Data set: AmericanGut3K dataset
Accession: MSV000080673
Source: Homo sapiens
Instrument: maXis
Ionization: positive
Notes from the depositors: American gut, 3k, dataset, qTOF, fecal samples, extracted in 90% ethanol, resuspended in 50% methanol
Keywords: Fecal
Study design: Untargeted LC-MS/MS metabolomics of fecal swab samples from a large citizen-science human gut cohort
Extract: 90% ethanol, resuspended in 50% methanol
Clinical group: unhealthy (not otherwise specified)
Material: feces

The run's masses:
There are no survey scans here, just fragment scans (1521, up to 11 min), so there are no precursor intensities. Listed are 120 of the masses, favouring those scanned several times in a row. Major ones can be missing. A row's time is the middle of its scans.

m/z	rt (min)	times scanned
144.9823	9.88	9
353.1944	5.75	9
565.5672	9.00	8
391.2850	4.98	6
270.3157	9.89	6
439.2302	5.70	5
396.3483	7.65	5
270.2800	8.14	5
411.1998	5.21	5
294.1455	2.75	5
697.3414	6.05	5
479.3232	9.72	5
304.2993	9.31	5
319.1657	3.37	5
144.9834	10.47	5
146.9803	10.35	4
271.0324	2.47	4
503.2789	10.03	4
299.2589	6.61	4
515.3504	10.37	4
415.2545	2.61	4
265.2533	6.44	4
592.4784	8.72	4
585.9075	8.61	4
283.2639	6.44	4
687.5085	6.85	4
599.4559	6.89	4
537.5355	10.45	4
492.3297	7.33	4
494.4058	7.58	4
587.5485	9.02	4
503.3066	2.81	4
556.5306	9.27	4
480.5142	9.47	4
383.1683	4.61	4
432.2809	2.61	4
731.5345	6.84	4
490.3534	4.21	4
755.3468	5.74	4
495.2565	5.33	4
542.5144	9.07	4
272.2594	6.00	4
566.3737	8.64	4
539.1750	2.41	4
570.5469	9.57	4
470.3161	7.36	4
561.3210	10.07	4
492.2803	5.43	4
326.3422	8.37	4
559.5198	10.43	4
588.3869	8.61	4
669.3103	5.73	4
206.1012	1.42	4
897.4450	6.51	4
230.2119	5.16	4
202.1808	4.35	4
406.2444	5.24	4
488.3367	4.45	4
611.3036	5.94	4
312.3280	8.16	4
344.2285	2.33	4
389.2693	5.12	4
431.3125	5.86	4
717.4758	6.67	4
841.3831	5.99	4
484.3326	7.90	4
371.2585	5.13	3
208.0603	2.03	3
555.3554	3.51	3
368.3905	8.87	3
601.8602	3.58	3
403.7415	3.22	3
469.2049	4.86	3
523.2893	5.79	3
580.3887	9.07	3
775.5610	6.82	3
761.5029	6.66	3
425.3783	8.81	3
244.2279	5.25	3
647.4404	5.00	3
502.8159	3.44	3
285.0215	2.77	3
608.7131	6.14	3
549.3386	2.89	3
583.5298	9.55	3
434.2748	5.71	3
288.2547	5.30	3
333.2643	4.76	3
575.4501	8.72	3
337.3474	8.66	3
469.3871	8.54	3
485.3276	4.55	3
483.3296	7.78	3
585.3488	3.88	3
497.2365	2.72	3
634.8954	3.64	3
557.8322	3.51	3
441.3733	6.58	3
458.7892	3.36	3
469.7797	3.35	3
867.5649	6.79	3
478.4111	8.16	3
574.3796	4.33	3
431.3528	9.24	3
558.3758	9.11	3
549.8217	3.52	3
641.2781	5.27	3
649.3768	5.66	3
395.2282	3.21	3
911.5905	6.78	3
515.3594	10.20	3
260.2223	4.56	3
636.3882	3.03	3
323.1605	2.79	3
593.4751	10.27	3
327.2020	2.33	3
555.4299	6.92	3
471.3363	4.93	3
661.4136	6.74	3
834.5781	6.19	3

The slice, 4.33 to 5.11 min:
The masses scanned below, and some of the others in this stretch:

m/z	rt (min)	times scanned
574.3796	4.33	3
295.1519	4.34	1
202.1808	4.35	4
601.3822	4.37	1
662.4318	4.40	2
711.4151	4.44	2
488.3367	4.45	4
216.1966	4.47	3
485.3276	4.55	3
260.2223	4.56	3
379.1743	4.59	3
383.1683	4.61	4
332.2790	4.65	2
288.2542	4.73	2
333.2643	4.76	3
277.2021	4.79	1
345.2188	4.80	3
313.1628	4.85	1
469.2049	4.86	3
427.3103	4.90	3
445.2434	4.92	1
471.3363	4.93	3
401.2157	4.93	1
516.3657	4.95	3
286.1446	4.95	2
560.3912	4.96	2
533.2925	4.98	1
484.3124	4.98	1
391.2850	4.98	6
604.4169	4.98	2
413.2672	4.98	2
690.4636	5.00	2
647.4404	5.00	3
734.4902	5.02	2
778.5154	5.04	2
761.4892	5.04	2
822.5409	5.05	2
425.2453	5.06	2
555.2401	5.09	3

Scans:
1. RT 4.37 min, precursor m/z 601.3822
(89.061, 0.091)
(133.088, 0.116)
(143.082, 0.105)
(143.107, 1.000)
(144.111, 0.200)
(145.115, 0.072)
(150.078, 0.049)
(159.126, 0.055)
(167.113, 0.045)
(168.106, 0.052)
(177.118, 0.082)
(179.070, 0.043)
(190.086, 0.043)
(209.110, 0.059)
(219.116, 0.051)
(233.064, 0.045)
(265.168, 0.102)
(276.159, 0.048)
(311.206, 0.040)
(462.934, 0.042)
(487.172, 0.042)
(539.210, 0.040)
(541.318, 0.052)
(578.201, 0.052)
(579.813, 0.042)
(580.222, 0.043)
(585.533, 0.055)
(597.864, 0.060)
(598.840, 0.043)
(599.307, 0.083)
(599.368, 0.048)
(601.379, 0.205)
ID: Ion formula probably C28H57O13+. A better scan would help confirm this.

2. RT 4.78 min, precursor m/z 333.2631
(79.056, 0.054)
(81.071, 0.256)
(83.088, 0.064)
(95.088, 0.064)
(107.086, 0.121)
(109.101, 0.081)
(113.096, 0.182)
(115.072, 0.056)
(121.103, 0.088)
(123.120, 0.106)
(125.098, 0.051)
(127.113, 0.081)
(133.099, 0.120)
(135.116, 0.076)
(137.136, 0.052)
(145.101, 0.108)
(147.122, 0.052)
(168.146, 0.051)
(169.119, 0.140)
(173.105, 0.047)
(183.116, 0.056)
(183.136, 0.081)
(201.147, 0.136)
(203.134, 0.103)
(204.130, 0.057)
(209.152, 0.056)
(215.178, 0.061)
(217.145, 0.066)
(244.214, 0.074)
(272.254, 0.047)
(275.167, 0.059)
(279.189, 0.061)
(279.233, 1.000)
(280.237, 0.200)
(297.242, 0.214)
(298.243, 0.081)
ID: Ion formula probably C18H37O5+. A better scan would help confirm this.

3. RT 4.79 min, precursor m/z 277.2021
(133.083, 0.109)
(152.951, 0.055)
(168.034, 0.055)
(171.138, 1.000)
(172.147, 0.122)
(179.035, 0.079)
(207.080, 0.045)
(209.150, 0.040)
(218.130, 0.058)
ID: Ion formula probably C14H29O5+. A better scan would help confirm this. (p = 0.71).
Fragment ions:
171.138 C10H19O2+
Ranked candidates for C14H28O5 [M+H]+:
2-[2-(2-hydroxyethoxy)ethoxy]ethyl octanoate, CCCCCCCC(=O)OCCOCCOCCO 0.10
2-[2-(2-hydroxyethoxy)ethoxy]ethyl 2-ethylhexanoate, CCCCC(CC)C(=O)OCCOCCOCCO 0.03
2-[2-(2-hydroxyethoxy)ethoxy]ethyl 6-methylheptanoate, CC(C)CCCCC(=O)OCCOCCOCCO 0.03
something else 0.84

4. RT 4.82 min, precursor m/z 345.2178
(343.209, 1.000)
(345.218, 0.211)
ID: Ion formula probably C20H29N2O3+. A better scan would help confirm this. Some main peaks are unassigned, so the spectrum may be mixed.

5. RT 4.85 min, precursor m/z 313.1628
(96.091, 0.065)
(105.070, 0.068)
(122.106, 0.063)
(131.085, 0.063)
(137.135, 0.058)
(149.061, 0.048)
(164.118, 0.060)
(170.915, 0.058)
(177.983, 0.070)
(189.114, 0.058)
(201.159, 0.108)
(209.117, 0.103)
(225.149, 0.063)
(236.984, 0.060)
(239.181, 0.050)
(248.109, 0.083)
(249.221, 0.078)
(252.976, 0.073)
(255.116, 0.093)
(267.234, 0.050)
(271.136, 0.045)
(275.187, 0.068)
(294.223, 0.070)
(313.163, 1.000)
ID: Ion formula probably C14H26NaO6+. A better scan would help confirm this.

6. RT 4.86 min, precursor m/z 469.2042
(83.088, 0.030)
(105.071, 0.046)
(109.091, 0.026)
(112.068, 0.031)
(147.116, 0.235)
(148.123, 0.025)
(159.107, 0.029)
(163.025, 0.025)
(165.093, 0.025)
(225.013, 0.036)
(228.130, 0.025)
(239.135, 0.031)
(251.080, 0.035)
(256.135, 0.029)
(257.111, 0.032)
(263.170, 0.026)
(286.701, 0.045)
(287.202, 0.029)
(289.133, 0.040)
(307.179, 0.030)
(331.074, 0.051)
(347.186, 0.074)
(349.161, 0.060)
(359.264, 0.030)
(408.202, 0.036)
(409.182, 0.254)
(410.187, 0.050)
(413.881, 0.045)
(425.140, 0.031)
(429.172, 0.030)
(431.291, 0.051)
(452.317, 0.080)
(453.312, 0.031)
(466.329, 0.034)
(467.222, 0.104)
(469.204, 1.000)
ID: Ion formula probably C21H34NaO10+.

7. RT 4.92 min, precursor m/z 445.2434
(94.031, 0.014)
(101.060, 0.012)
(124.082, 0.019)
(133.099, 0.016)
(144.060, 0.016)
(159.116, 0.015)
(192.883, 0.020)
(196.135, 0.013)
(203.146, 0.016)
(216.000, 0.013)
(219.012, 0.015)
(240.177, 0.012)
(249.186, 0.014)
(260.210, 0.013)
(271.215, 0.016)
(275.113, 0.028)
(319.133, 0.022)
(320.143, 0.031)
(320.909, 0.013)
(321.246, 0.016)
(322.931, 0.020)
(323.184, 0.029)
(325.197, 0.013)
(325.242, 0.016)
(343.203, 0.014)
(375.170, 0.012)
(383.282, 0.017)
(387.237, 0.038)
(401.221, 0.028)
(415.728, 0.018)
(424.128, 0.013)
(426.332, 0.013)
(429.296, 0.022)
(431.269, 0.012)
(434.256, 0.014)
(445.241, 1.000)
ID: Ion formula probably C20H38NaO9+. A better scan would help confirm this.

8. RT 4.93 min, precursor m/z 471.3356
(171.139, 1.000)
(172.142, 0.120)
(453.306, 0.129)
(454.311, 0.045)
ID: By mass alone: 171.139 C10H19O2+. Ranked ion formulas (unconfirmed): C24H47N4O3S+ 0.18.

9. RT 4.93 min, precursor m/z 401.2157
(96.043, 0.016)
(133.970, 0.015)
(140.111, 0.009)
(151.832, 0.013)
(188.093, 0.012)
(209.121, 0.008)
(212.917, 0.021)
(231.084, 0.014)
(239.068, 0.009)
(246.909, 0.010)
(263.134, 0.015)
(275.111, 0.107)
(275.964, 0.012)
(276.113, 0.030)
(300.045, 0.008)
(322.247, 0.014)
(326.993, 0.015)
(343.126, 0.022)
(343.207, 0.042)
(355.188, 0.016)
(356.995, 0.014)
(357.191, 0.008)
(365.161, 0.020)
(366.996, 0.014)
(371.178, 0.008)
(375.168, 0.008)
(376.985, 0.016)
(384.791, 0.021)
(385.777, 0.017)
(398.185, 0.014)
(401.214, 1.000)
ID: Ion formula C18H34NaO8+; adduct and structure open. A better scan would help confirm this.

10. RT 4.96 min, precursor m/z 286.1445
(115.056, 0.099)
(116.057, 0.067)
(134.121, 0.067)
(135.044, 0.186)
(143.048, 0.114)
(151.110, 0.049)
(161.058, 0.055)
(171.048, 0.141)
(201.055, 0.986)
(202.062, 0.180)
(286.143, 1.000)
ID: Ion formula C17H20NO3+; adduct and structure open. (p = 0.98). Class: Benzodioxoles. A better scan would help confirm this.
Fragment ions:
135.044 C8H7O2+
143.048 C10H7O+
201.055 C12H9O3+
202.062 C12H10O3+•
286.143 C17H20NO3+ precursor

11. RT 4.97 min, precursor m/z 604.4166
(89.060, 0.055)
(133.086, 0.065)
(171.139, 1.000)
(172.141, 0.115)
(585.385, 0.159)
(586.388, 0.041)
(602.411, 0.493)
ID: By mass alone: 89.060 C4H9O2+.

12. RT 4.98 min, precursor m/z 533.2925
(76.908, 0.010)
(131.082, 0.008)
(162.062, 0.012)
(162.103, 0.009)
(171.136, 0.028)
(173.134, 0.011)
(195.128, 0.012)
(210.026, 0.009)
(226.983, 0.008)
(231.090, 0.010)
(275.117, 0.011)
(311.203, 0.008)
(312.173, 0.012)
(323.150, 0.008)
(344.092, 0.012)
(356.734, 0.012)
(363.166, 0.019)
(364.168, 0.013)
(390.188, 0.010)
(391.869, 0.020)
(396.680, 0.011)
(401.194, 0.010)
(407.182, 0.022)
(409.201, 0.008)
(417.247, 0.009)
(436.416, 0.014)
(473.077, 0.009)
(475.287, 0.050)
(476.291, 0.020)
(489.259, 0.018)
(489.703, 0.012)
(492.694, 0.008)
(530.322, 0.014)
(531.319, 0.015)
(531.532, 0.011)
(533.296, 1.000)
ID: Ion formula probably C24H46NaO11+. A better scan would help confirm this.

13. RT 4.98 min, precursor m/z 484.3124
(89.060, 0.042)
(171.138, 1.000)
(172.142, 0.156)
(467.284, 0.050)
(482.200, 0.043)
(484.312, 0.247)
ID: [M+NH4]+ of C22H42O10; best candidate, uncertain: CCCCCCCC(=O)OCCOCCOCCOCCOCCOCCOCC(=O)O. (p = 0.70). Class: Carboxylic acids and derivatives. A better scan would help confirm this.
Fragment ions:
89.060 C4H9O2+
171.138 C10H19O2+
467.284 C22H43O10+
484.312 C22H46NO10+ precursor
Ranked candidates for C22H42O10 [M+NH4]+:
CCCCCCCC(=O)OCCOCCOCCOCCOCCOCCOCC(=O)O 0.70
something else 0.30

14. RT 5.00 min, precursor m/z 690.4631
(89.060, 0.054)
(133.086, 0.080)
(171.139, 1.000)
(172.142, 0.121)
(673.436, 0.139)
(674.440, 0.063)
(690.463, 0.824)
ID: Ion formula probably C32H68NO14+. A better scan would help confirm this.

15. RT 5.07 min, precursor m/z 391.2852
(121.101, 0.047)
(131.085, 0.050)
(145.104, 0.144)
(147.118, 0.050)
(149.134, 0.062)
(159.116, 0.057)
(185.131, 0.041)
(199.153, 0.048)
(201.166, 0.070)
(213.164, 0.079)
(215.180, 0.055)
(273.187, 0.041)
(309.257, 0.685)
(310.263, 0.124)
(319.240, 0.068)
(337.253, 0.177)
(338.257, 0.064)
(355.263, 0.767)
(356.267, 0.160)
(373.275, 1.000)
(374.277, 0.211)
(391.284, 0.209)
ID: Formula C24H38O4, ion [M+H]+. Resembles 12-Ketolithocholic acid (CC(CCC(=O)O)C1CCC2C3CCC4CC(O)CCC4(C)C3CC(=O)C12C) but not peak for peak; possibly an isomer.
Fragment ions:
213.164 C16H21+
215.180 C16H23+
309.257 C23H33+
310.263 C23H34+•
319.240 C24H31+
337.253 C24H33O+
355.263 C24H35O2+
373.275 C24H37O3+
391.284 C24H39O4+ precursor

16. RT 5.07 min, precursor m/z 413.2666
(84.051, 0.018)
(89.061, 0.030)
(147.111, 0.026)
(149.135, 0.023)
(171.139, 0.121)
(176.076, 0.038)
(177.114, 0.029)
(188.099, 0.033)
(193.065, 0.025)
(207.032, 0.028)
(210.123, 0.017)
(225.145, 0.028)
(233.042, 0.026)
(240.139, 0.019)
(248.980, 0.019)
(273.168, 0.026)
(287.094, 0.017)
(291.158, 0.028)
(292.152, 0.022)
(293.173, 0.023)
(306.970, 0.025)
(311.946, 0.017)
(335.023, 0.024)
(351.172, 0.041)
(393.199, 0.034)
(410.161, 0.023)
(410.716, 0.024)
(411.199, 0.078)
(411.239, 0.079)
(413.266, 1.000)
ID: Elutes with scan 15, and together they fit one molecule, C24H38O4, as [M+H]+ there and [M+Na]+ here. The ion is then C24H38NaO4+.

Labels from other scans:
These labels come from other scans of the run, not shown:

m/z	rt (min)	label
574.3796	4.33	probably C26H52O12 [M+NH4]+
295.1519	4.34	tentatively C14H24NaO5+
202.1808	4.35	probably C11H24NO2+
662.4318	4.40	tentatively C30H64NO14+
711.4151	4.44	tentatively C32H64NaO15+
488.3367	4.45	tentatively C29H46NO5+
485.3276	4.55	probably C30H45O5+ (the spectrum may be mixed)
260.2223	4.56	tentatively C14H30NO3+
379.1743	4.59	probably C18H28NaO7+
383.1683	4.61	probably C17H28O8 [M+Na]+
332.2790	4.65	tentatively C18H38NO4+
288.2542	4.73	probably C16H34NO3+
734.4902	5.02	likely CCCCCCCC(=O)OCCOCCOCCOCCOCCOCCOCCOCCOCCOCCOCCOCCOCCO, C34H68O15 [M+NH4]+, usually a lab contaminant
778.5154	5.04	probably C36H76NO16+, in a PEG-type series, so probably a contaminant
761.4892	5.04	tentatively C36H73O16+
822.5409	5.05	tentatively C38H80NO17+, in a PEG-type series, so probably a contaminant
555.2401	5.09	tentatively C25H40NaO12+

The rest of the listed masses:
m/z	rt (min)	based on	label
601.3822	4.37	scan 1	tentatively C28H57O13+
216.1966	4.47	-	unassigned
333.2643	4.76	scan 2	tentatively C18H37O5+
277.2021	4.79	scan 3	tentatively C14H29O5+
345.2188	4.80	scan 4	tentatively C20H29N2O3+ (the spectrum may be mixed)
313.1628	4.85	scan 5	tentatively C14H26NaO6+
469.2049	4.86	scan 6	tentatively C21H34NaO10+
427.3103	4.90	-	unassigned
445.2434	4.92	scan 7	tentatively C20H38NaO9+
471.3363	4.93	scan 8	unassigned
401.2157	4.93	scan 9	probably C18H34NaO8+
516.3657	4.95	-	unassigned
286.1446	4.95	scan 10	probably C17H20NO3+
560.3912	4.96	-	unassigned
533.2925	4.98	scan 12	tentatively C24H46NaO11+
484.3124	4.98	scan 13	tentatively CCCCCCCC(=O)OCCOCCOCCOCCOCCOCCOCC(=O)O, C22H42O10 [M+NH4]+, usually a lab contaminant
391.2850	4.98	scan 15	tentatively 12-Ketolithocholic acid or an isomer, C24H38O4 [M+H]+
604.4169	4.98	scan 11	unassigned
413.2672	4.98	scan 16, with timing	probably [M+Na]+ of the molecule that gives 391.2850 (tentatively 12-Ketolithocholic acid or an isomer)
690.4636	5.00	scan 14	tentatively C32H68NO14+, in a PEG-type series, so probably a contaminant
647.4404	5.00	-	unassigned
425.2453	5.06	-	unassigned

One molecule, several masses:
- At 4.98 min, 2 masses probably come from one molecule, tentatively 12-Ketolithocholic acid or an isomer (C24H38O4): 391.2850 [M+H]+ and 413.2672 [M+Na]+.